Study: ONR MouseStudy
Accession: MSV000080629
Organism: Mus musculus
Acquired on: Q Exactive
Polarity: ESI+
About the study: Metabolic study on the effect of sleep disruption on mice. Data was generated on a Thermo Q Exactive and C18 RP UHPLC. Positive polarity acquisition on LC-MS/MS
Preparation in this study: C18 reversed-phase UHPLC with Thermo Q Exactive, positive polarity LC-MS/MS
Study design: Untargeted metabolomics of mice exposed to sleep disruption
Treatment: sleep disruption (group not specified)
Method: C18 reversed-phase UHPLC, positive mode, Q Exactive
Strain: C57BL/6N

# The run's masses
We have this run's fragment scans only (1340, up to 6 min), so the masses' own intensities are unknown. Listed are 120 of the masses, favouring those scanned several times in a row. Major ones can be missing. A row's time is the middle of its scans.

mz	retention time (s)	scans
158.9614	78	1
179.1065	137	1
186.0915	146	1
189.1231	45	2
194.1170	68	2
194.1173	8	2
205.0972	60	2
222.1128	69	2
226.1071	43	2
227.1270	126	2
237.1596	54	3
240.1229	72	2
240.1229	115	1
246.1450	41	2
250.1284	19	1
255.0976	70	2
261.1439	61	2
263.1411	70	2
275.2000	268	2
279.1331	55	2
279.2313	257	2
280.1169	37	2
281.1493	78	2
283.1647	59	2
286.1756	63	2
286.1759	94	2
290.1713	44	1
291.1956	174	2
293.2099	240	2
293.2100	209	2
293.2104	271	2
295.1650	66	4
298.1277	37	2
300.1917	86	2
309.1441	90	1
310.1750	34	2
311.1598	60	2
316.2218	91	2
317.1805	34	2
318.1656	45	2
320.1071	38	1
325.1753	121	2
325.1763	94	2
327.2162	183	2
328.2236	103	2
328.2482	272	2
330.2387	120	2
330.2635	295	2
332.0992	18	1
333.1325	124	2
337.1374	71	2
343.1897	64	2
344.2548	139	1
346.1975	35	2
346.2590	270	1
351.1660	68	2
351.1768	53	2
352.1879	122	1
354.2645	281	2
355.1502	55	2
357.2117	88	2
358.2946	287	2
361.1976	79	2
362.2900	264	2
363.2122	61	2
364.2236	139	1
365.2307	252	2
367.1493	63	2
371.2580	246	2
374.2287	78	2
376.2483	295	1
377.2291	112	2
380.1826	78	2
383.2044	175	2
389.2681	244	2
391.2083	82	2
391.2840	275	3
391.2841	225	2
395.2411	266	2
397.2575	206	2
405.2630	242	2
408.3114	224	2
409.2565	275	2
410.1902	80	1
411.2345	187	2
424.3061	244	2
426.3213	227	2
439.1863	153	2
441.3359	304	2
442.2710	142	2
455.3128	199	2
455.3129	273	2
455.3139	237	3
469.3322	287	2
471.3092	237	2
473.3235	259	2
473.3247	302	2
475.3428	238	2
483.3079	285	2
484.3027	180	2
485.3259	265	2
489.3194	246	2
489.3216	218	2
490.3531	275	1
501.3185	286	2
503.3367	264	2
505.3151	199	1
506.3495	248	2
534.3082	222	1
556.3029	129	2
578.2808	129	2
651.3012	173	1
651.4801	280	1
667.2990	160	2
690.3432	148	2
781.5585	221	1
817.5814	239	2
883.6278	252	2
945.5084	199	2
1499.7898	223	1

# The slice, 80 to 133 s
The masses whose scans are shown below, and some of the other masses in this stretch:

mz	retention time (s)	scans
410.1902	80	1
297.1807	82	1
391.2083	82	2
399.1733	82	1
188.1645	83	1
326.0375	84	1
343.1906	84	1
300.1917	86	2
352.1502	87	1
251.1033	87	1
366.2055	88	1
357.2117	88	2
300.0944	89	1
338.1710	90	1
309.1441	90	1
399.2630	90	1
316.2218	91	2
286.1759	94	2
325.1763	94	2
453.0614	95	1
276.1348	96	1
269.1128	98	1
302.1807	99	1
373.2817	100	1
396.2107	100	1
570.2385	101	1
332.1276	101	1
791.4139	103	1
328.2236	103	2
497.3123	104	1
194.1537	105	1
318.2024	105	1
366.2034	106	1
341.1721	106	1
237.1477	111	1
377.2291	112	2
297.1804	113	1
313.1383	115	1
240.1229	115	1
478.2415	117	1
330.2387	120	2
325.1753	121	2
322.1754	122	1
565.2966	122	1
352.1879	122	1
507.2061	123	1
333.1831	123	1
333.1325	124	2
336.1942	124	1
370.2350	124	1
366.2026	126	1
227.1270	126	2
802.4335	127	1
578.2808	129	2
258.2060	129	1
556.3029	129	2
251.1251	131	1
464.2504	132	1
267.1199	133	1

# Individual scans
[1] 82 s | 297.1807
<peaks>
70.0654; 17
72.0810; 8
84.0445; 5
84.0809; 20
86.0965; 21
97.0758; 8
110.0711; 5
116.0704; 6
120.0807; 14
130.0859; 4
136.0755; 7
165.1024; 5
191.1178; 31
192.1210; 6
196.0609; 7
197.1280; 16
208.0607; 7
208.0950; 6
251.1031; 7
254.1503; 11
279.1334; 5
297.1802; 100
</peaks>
Composition C15H25N2O4+; not identified further.
Fragment ions:
  70.0654: C4H8N+
  72.0810: C4H10N+
  84.0445: C4H6NO+
  84.0809: C5H10N+
  86.0965: C5H12N+
  97.0758: C5H9N2+
  116.0704: C5H10NO2+
  120.0807: C8H10N+
  130.0859: C6H12NO2+
  136.0755: C8H10NO+
  165.1024: C9H13N2O+
  191.1178: C11H15N2O+
  196.0609: C9H10NO4+
  197.1280: C10H17N2O2+
  254.1503: C14H22O4+•
  297.1802: precursor

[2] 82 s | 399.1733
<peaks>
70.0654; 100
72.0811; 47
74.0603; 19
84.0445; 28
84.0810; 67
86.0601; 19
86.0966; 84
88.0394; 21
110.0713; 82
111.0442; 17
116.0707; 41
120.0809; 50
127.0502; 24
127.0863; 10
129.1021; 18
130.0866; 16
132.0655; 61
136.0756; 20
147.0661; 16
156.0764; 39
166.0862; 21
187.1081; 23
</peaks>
Fragments with one fitting formula: 156.0764 C6H10N3O2+, 132.0655 C5H10NO3+, 130.0866 C6H12NO2+, 127.0502 C5H7N2O2+, 120.0809 C8H10N+, 116.0707 C5H10NO2+, 111.0442 C6H7O2+, 88.0394 C3H6NO2+, 86.0966 C5H12N+, 86.0601 C4H8NO+, 84.0810 C5H10N+, 84.0445 C4H6NO+, 74.0603 C3H8NO+, 72.0811 C4H10N+, 70.0654 C4H8N+.

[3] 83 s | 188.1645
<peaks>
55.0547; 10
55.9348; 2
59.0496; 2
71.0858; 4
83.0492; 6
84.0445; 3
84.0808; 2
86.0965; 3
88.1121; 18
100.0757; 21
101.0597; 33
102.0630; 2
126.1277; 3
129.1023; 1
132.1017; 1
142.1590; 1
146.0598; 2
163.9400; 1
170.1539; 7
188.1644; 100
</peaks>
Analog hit: 4-aminovaleric acid betaine | CC(CCC(=O)[O-])[N+](C)(C)C | [M+H]+ | delta +28.0313 | +C2H4. That gives C10H21NO2 ([M+H]+). Treat the relationship as a lead only.
Fragment ions:
  55.0547: C4H7+
  59.0496: C3H7O+
  71.0858: C5H11+
  83.0492: C5H7O+
  88.1121: C5H14N+
  100.0757: C5H10NO+ (C5H12O lost)
  101.0597: C5H9O2+ (C5H13N lost)
  188.1644: precursor

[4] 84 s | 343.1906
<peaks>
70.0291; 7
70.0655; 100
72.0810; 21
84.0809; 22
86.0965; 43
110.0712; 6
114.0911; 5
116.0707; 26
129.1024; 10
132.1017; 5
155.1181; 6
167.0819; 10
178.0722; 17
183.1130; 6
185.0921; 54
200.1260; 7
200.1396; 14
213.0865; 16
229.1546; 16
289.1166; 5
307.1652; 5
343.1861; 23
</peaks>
Fragments with one fitting formula: 155.1181 C8H15N2O+, 129.1024 C6H13N2O+, 116.0707 C5H10NO2+, 110.0712 C5H8N3+, 86.0965 C5H12N+, 84.0809 C5H10N+, 72.0810 C4H10N+, 70.0655 C4H8N+, 70.0291 C3H4NO+.

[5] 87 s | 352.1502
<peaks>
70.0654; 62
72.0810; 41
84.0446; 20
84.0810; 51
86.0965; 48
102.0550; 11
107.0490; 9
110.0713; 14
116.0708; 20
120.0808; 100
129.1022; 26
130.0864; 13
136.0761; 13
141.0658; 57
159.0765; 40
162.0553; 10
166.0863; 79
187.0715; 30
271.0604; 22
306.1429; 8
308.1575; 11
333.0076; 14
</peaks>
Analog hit: Glu-Val-Phe | CC(C)C(NC(=O)C(N)CCC(=O)O)C(=O)NC(Cc1ccccc1)C(=O)O | [M+H]+ | delta -42.0470 | -C3H6. Likely C16H21N3O6, observed as [M+H]+. The scaffold is a hypothesis.
Fragment ions:
  70.0654: C4H8N+
  72.0810: C4H10N+
  84.0446: C4H6NO+
  84.0810: C5H10N+
  86.0965: C5H12N+
  102.0550: C4H8NO2+
  110.0713: C5H8N3+
  116.0708: C5H10NO2+
  120.0808: C8H10N+
  129.1022: C6H13N2O+
  136.0761: C8H10NO+
  141.0658: C6H9N2O2+
  159.0765: C6H11N2O3+
  166.0863: C9H12NO2+
  187.0715: C7H11N2O4+

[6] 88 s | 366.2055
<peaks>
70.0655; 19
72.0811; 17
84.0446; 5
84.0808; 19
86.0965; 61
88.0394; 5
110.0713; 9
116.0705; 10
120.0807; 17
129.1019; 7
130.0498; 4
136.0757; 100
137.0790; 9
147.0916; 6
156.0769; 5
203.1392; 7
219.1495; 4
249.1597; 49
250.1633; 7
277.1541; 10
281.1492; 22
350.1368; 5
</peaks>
Tentative composition C15H32N3O5S+. Another ion of the same compound would help confirm this.
Fragment ions:
  70.0655: C4H8N+
  72.0811: C4H10N+
  84.0446: C4H6NO+
  84.0808: C5H10N+
  86.0965: C5H12N+
  88.0394: C3H6NO2+
  110.0713: C5H8N3+
  116.0705: C5H10NO2+
  120.0807: C8H10N+
  129.1019: C6H13N2O+
  130.0498: C5H8NO3+
  136.0757: C8H10NO+
  147.0916: C9H11N2+
  156.0769: C6H10N3O2+
  203.1392: C9H19N2O3+
  219.1495: C13H19N2O+
  249.1597: C14H21N2O2+

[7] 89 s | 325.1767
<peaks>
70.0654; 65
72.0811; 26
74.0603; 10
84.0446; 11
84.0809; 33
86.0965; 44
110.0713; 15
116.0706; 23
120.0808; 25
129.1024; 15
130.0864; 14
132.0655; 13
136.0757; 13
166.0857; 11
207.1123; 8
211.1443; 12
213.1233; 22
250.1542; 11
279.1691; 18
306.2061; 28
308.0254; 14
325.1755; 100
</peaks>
Fragments with one fitting formula: 136.0757 C8H10NO+, 132.0655 C5H10NO3+, 130.0864 C6H12NO2+, 129.1024 C6H13N2O+, 120.0808 C8H10N+, 116.0706 C5H10NO2+, 86.0965 C5H12N+, 84.0809 C5H10N+, 84.0446 C4H6NO+, 74.0603 C3H8NO+, 72.0811 C4H10N+, 70.0654 C4H8N+. Tentative formulas, best first: C16H25N2O5+ 0.45.

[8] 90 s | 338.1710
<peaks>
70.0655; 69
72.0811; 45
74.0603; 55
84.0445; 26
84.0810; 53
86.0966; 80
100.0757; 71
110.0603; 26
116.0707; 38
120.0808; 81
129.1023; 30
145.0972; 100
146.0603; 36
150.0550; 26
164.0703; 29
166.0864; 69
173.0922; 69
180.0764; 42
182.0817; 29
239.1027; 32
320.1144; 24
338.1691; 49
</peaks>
Ion C16H24N3O5+, likely [M+H]+ of C16H23N3O5; structure open.
Fragment ions:
  70.0655: C4H8N+
  72.0811: C4H10N+
  74.0603: C3H8NO+
  84.0445: C4H6NO+
  84.0810: C5H10N+
  86.0966: C5H12N+
  100.0757: C5H10NO+
  110.0603: C6H8NO+
  116.0707: C5H10NO2+
  120.0808: C8H10N+
  129.1023: C6H13N2O+
  145.0972: C6H13N2O2+
  146.0603: C9H8NO+
  150.0550: C8H8NO2+
  164.0703: C9H10NO2+
  166.0864: C9H12NO2+
  173.0922: C7H13N2O3+
  180.0764: C8H10N3O2+
  182.0817: C9H12NO3+
  239.1027: C11H15N2O4+ (C5H9NO lost)
  338.1691: precursor

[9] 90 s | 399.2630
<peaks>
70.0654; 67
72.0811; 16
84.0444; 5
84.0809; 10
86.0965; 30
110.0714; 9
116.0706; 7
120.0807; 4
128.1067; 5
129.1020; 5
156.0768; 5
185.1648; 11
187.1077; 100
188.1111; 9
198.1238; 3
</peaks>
Ion C19H35N4O5+, likely [M+H]+ of C19H34N4O5; structure open. Likely class: Polypeptides.
Fragment ions:
  70.0654: C4H8N+
  72.0811: C4H10N+
  84.0444: C4H6NO+
  84.0809: C5H10N+
  86.0965: C5H12N+
  110.0714: C5H8N3+
  116.0706: C5H10NO2+
  128.1067: C7H14NO+
  129.1020: C6H13N2O+
  156.0768: C6H10N3O2+
  185.1648: C10H21N2O+
  187.1077: C8H15N2O3+
Chance of each structure for C19H34N4O5 [M+H]+:
  CC(C)CC(N)C(=O)NC(C(=O)N1CCCC1C(=O)NC(C)C(=O)O)C(C)C (in silico), p=6%
  CCC(C)C(N)C(=O)NC(C(=O)N1CCCC1C(=O)NC(C)C(=O)O)C(C)C (in silico), p=4%
  CCC(C)C(NC(=O)C(N)C(C)C)C(=O)N1CCCC1C(=O)NC(C)C(=O)O (in silico), p=4%
  something else, p=86%

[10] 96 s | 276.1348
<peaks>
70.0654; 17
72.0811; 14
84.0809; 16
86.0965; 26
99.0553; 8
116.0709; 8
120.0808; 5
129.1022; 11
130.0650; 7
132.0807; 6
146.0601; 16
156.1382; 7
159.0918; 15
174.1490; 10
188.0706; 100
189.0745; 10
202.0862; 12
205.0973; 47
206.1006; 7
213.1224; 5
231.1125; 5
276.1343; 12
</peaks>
[M+H]+ of C14H17N3O3; probably Alanyl-tryptophan, CC(N)C(=O)NC(Cc1c[nH]c2ccccc12)C(=O)O or a near isomer. Likely class: Carboxylic acids and derivatives.
Fragment ions:
  70.0654: C4H8N+
  72.0811: C4H10N+
  84.0809: C5H10N+
  86.0965: C5H12N+
  99.0553: C4H7N2O+
  116.0709: C5H10NO2+
  120.0808: C8H10N+
  129.1022: C6H13N2O+
  130.0650: C9H8N+
  132.0807: C9H10N+
  146.0601: C9H8NO+
  159.0918: C10H11N2+
  188.0706: C11H10NO2+ (C3H8N2O lost)
  202.0862: C12H12NO2+ (C2H6N2O lost)
  205.0973: C11H13N2O2+ (C3H5NO lost)
  231.1125: C13H15N2O2+ (CH3NO lost)
  276.1343: precursor

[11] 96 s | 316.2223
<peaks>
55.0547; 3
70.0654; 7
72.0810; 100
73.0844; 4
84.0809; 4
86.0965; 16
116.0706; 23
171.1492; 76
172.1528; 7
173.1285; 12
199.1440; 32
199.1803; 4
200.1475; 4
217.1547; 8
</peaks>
[M+H]+ of C15H29N3O4; probably CC(C)C(N)C(=O)NC(C(=O)NC(C(=O)O)C(C)C)C(C)C or a near isomer. Likely class: Polypeptides.
Fragment ions:
  70.0654: C4H8N+
  72.0810: C4H10N+
  84.0809: C5H10N+
  86.0965: C5H12N+
  116.0706: C5H10NO2+
  171.1492: C9H19N2O+
  173.1285: C8H17N2O2+
  199.1440: C10H19N2O2+
  217.1547: C10H21N2O3+ (C5H9NO lost)

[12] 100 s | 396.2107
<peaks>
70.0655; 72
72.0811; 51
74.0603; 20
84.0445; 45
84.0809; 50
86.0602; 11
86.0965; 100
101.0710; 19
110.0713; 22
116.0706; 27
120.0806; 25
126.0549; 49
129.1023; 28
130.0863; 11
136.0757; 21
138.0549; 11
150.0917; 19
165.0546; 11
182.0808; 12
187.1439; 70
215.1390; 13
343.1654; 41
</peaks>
Ion C19H30N3O6+, likely [M+H]+ of C19H29N3O6; structure open. Likely class: Polypeptides.
Fragment ions:
  70.0655: C4H8N+
  72.0811: C4H10N+
  74.0603: C3H8NO+
  84.0445: C4H6NO+
  84.0809: C5H10N+
  86.0602: C4H8NO+
  86.0965: C5H12N+
  101.0710: C4H9N2O+
  110.0713: C5H8N3+
  116.0706: C5H10NO2+
  120.0806: C8H10N+
  126.0549: C6H8NO2+
  129.1023: C6H13N2O+
  130.0863: C6H12NO2+
  136.0757: C8H10NO+
  138.0549: C7H8NO2+
  150.0917: C9H12NO+
  165.0546: C9H9O3+
  182.0808: C9H12NO3+
  187.1439: C9H19N2O2+
  215.1390: C10H19N2O3+
  343.1654: C19H23N2O4+ (2 H2O + NH3 lost)
Chance of each structure for C19H29N3O6 [M+H]+:
  Leu-Thr-Tyr, CC(C)CC(N)C(=O)NC(C(=O)NC(Cc1ccc(O)cc1)C(=O)O)C(C)O, p=8%
  Thr-Leu-Tyr, CC(C)CC(NC(=O)C(N)C(C)O)C(=O)NC(Cc1ccc(O)cc1)C(=O)O, p=3%
  something else, p=89%

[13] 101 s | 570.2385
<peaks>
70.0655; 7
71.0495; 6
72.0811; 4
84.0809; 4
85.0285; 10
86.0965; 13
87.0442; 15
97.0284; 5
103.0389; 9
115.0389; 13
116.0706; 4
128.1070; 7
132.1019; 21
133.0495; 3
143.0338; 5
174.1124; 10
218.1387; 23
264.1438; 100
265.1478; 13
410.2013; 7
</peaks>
Ion C23H40NO15+, likely [M+H]+ of C23H39NO15; structure open.
Fragment ions:
  70.0655: C4H8N+
  71.0495: C4H7O+
  72.0811: C4H10N+
  84.0809: C5H10N+
  85.0285: C4H5O2+
  86.0965: C5H12N+
  87.0442: C4H7O2+
  97.0284: C5H5O2+
  103.0389: C4H7O3+
  115.0389: C5H7O3+
  128.1070: C7H14NO+
  132.1019: C6H14NO2+
  143.0338: C6H7O4+
  174.1124: C8H16NO3+
  218.1387: C10H20NO4+
  264.1438: C11H22NO6+
  410.2013: C17H32NO10+

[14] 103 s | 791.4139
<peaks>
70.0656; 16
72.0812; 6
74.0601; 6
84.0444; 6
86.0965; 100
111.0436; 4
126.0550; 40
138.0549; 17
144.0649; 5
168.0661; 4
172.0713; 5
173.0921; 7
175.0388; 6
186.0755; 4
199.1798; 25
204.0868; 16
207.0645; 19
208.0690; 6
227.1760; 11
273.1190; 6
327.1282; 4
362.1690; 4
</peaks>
Comes out with scan 12, and together they fit one molecule, C19H29N3O6, as [M+H]+ there and [2M+H]+ here. From this scan alone: Composition C33H59N8O14+; not identified further.
Fragment ions:
  70.0656: C4H8N+
  72.0812: C4H10N+
  74.0601: C3H8NO+
  84.0444: C4H6NO+
  86.0965: C5H12N+
  111.0436: C6H7O2+
  126.0550: C6H8NO2+
  138.0549: C7H8NO2+
  144.0649: C6H10NO3+
  168.0661: C8H10NO3+
  172.0713: C6H10N3O3+
  173.0921: C7H13N2O3+
  175.0388: C10H7O3+
  186.0755: C8H12NO4+
  199.1798: C11H23N2O+
  207.0645: C11H11O4+
  227.1760: C12H23N2O2+

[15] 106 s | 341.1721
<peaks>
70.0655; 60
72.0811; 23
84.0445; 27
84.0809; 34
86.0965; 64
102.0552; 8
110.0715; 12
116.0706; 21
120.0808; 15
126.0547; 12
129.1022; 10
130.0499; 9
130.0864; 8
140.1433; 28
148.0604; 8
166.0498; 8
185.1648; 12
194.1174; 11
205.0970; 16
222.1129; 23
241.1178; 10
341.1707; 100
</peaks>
Composition C16H25N2O6+; not identified further.
Fragment ions:
  70.0655: C4H8N+
  72.0811: C4H10N+
  84.0445: C4H6NO+
  84.0809: C5H10N+
  86.0965: C5H12N+
  102.0552: C4H8NO2+
  116.0706: C5H10NO2+
  120.0808: C8H10N+
  126.0547: C6H8NO2+
  129.1022: C6H13N2O+
  130.0499: C5H8NO3+
  130.0864: C6H12NO2+
  140.1433: C9H18N+
  148.0604: C5H10NO4+
  166.0498: C8H8NO3+
  185.1648: C10H21N2O+
  194.1174: C11H16NO2+
  205.0970: C11H13N2O2+
  222.1129: C12H16NO3+
  241.1178: C11H17N2O4+
  341.1707: precursor
Chance of each structure for C16H24N2O6 [M+H]+:
  Miridesap, O=C(O)C1CCCN1C(=O)CCCCC(=O)N1CCCC1C(=O)O, p=11%
  something else, p=89%

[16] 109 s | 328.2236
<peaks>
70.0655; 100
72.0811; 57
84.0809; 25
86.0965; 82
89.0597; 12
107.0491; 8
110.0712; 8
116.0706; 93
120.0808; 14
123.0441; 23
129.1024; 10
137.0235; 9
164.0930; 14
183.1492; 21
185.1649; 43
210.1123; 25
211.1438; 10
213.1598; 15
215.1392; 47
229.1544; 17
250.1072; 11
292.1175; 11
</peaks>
Ion C16H30N3O4+, likely [M+H]+ of C16H29N3O4; structure open. Likely class: Carboxylic acids and derivatives.
Fragment ions:
  70.0655: C4H8N+
  72.0811: C4H10N+
  84.0809: C5H10N+
  86.0965: C5H12N+
  107.0491: C7H7O+
  110.0712: C5H8N3+
  116.0706: C5H10NO2+
  120.0808: C8H10N+
  123.0441: C7H7O2+
  129.1024: C6H13N2O+
  137.0235: C7H5O3+
  183.1492: C10H19N2O+
  185.1649: C10H21N2O+
  210.1123: C11H16NO3+
  211.1438: C11H19N2O2+
  213.1598: C11H21N2O2+
  215.1392: C10H19N2O3+
  229.1544: C11H21N2O3+ (C5H9NO lost)
Chance of each structure for C16H29N3O4 [M+H]+:
  Ile-Val-Pro, CCC(C)C(N)C(=O)NC(C(=O)N1CCCC1C(=O)O)C(C)C, p=14%
  Leu-Val-Pro, CC(C)CC(N)C(=O)NC(C(=O)N1CCCC1C(=O)O)C(C)C, p=6%
  Val-Ile-Pro, CCC(C)C(NC(=O)C(N)C(C)C)C(=O)N1CCCC1C(=O)O, p=6%
  something else, p=74%

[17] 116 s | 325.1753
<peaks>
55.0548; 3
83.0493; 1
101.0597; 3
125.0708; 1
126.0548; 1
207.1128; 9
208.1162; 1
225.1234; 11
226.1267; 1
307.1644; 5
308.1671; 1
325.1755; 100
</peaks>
Composition C16H25N2O5+; not identified further. A better scan would help confirm this.
Fragment ions:
  55.0548: C4H7+
  83.0493: C5H7O+
  101.0597: C5H9O2+
  125.0708: C6H9N2O+
  126.0548: C6H8NO2+
  207.1128: C11H15N2O2+
  225.1234: C11H17N2O3+
  307.1644: C16H23N2O4+ (H2O lost)
  325.1755: precursor

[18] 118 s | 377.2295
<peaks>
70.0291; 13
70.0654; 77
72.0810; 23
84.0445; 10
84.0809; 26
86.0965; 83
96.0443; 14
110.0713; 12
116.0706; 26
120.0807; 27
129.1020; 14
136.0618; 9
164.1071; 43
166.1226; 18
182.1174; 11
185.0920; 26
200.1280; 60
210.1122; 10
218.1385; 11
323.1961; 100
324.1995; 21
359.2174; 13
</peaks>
Ion C17H33N2O7+, likely [M+H]+ of C17H32N2O7; structure open.
Fragment ions:
  70.0291: C3H4NO+
  70.0654: C4H8N+
  72.0810: C4H10N+
  84.0445: C4H6NO+
  84.0809: C5H10N+
  86.0965: C5H12N+
  96.0443: C5H6NO+
  116.0706: C5H10NO2+
  120.0807: C8H10N+
  129.1020: C6H13N2O+
  164.1071: C10H14NO+
  166.1226: C10H16NO+
  182.1174: C10H16NO2+
  185.0920: C8H13N2O3+
  200.1280: C10H18NO3+
  218.1385: C10H20NO4+
  323.1961: C17H27N2O4+ (3 H2O lost)
  359.2174: C17H31N2O6+ (H2O lost)

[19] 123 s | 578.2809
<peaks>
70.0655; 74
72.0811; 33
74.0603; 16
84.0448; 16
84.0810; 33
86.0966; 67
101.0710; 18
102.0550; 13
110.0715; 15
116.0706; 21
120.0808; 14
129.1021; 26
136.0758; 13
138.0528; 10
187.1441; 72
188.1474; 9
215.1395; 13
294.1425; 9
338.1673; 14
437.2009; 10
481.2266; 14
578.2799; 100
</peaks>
Ion C25H41N5NaO9+, likely [M+Na]+ of C25H41N5O9; structure open. A better scan would help confirm this.
Fragment ions:
  70.0655: C4H8N+
  72.0811: C4H10N+
  74.0603: C3H8NO+
  84.0448: C4H6NO+
  84.0810: C5H10N+
  86.0966: C5H12N+
  101.0710: C4H9N2O+
  102.0550: C4H8NO2+
  110.0715: C5H8N3+
  116.0706: C5H10NO2+
  120.0808: C8H10N+
  129.1021: C6H13N2O+
  136.0758: C8H10NO+
  138.0528: C5H9NNaO2+
  187.1441: C9H19N2O2+
  294.1425: C12H21N3NaO4+
  578.2799: precursor

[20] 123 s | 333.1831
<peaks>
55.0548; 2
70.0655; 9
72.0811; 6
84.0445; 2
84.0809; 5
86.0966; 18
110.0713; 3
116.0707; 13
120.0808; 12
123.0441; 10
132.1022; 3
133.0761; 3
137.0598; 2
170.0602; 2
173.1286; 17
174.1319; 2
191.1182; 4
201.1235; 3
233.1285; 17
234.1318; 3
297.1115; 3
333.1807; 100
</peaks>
Fragments with one fitting formula: 133.0761 C8H9N2+, 132.1022 C6H14NO2+, 123.0441 C7H7O2+, 120.0808 C8H10N+, 116.0707 C5H10NO2+, 86.0966 C5H12N+, 84.0809 C5H10N+, 84.0445 C4H6NO+, 72.0811 C4H10N+, 70.0655 C4H8N+, 55.0548 C4H7+. Tentative formulas, best first: C15H29N2O4S+ 0.12.

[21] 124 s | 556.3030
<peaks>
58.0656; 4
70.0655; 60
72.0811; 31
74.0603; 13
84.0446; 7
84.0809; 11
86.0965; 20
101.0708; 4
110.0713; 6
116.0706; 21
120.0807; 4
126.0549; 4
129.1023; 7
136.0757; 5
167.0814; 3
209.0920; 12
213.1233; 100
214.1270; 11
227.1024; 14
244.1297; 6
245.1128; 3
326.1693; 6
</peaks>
Fragments with one fitting formula: 129.1023 C6H13N2O+, 116.0706 C5H10NO2+, 86.0965 C5H12N+, 84.0809 C5H10N+, 84.0446 C4H6NO+, 74.0603 C3H8NO+, 72.0811 C4H10N+, 70.0655 C4H8N+.

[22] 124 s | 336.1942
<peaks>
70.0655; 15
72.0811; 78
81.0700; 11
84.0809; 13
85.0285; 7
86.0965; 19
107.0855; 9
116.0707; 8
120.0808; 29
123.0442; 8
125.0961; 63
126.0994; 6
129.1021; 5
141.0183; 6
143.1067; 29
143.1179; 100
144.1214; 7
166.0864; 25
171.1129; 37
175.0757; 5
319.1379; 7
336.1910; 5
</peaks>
Fragments with one fitting formula: 143.1179 C7H15N2O+, 143.1067 C8H15O2+, 125.0961 C8H13O+, 123.0442 C7H7O2+, 120.0808 C8H10N+, 116.0707 C5H10NO2+, 107.0855 C8H11+, 86.0965 C5H12N+, 85.0285 C4H5O2+, 84.0809 C5H10N+, 81.0700 C6H9+, 72.0811 C4H10N+, 70.0655 C4H8N+. Tentative formulas, best first: C14H30N3O4S+ 0.27.

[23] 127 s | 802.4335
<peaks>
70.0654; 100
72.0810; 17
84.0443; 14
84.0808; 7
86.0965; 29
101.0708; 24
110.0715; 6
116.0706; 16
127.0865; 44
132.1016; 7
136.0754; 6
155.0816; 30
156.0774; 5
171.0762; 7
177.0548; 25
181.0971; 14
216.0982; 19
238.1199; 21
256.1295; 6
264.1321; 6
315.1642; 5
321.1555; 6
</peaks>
Fragments with one fitting formula: 171.0762 C7H11N2O3+, 155.0816 C7H11N2O2+, 116.0706 C5H10NO2+, 101.0708 C4H9N2O+, 86.0965 C5H12N+, 84.0808 C5H10N+, 84.0443 C4H6NO+, 72.0810 C4H10N+, 70.0654 C4H8N+.

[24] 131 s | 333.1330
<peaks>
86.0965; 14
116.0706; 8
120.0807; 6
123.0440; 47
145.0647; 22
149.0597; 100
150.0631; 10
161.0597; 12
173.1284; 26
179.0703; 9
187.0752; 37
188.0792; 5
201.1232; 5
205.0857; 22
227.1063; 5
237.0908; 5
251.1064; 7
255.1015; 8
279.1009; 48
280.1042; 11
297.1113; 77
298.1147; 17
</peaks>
Precursor loses 2 H2O to 297.1113, 3 H2O to 279.1009, C6H10O4 to 187.0752. Fragments with one fitting formula: 120.0807 C8H10N+, 116.0706 C5H10NO2+, 86.0965 C5H12N+.

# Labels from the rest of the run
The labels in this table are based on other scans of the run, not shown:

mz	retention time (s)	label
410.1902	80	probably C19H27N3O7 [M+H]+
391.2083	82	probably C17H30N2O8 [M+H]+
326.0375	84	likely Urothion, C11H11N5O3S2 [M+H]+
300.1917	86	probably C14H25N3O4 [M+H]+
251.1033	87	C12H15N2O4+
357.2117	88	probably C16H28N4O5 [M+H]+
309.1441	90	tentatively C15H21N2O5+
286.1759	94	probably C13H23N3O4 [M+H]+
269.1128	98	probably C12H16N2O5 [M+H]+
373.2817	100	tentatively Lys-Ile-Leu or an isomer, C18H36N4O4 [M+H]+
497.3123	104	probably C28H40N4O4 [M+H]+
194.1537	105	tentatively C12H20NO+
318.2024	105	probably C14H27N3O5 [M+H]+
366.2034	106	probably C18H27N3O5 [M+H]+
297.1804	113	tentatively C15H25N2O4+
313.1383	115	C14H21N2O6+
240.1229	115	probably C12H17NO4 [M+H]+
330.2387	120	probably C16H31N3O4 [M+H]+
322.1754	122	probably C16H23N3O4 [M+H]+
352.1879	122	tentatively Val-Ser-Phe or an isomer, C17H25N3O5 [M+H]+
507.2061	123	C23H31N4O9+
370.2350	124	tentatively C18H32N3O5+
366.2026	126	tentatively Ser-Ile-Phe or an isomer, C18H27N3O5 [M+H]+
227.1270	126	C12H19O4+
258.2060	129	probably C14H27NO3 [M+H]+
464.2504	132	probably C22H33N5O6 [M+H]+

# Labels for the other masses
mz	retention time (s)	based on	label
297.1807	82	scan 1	C15H25N2O4+
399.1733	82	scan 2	unknown
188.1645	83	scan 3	probably C10H21NO2 [M+H]+
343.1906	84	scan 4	unknown
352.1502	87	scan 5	probably C16H21N3O6 [M+H]+
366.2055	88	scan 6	tentatively C15H32N3O5S+
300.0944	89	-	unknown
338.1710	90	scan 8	probably C16H23N3O5 [M+H]+
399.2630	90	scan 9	probably C19H34N4O5 [M+H]+
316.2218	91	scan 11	likely CC(C)C(N)C(=O)NC(C(=O)NC(C(=O)O)C(C)C)C(C)C or an isomer, C15H29N3O4 [M+H]+
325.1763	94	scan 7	unknown
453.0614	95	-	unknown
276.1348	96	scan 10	likely Alanyl-tryptophan or an isomer, C14H17N3O3 [M+H]+
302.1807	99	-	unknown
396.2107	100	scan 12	probably C19H29N3O6 [M+H]+
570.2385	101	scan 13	probably C23H39NO15 [M+H]+
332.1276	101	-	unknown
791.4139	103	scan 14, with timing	C33H59N8O14+, though it may just be [2M+H]+ of the molecule that gives 396.2107 (C19H29N3O6)
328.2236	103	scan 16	probably C16H29N3O4 [M+H]+
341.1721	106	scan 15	C16H25N2O6+
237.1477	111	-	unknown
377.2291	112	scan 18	probably C17H32N2O7 [M+H]+
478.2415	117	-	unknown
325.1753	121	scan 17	probably C16H25N2O5+
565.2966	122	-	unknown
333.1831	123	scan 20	unknown
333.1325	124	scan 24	unknown
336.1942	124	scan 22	unknown
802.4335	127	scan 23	unknown
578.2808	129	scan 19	probably C25H41N5O9 [M+Na]+
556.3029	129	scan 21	unknown
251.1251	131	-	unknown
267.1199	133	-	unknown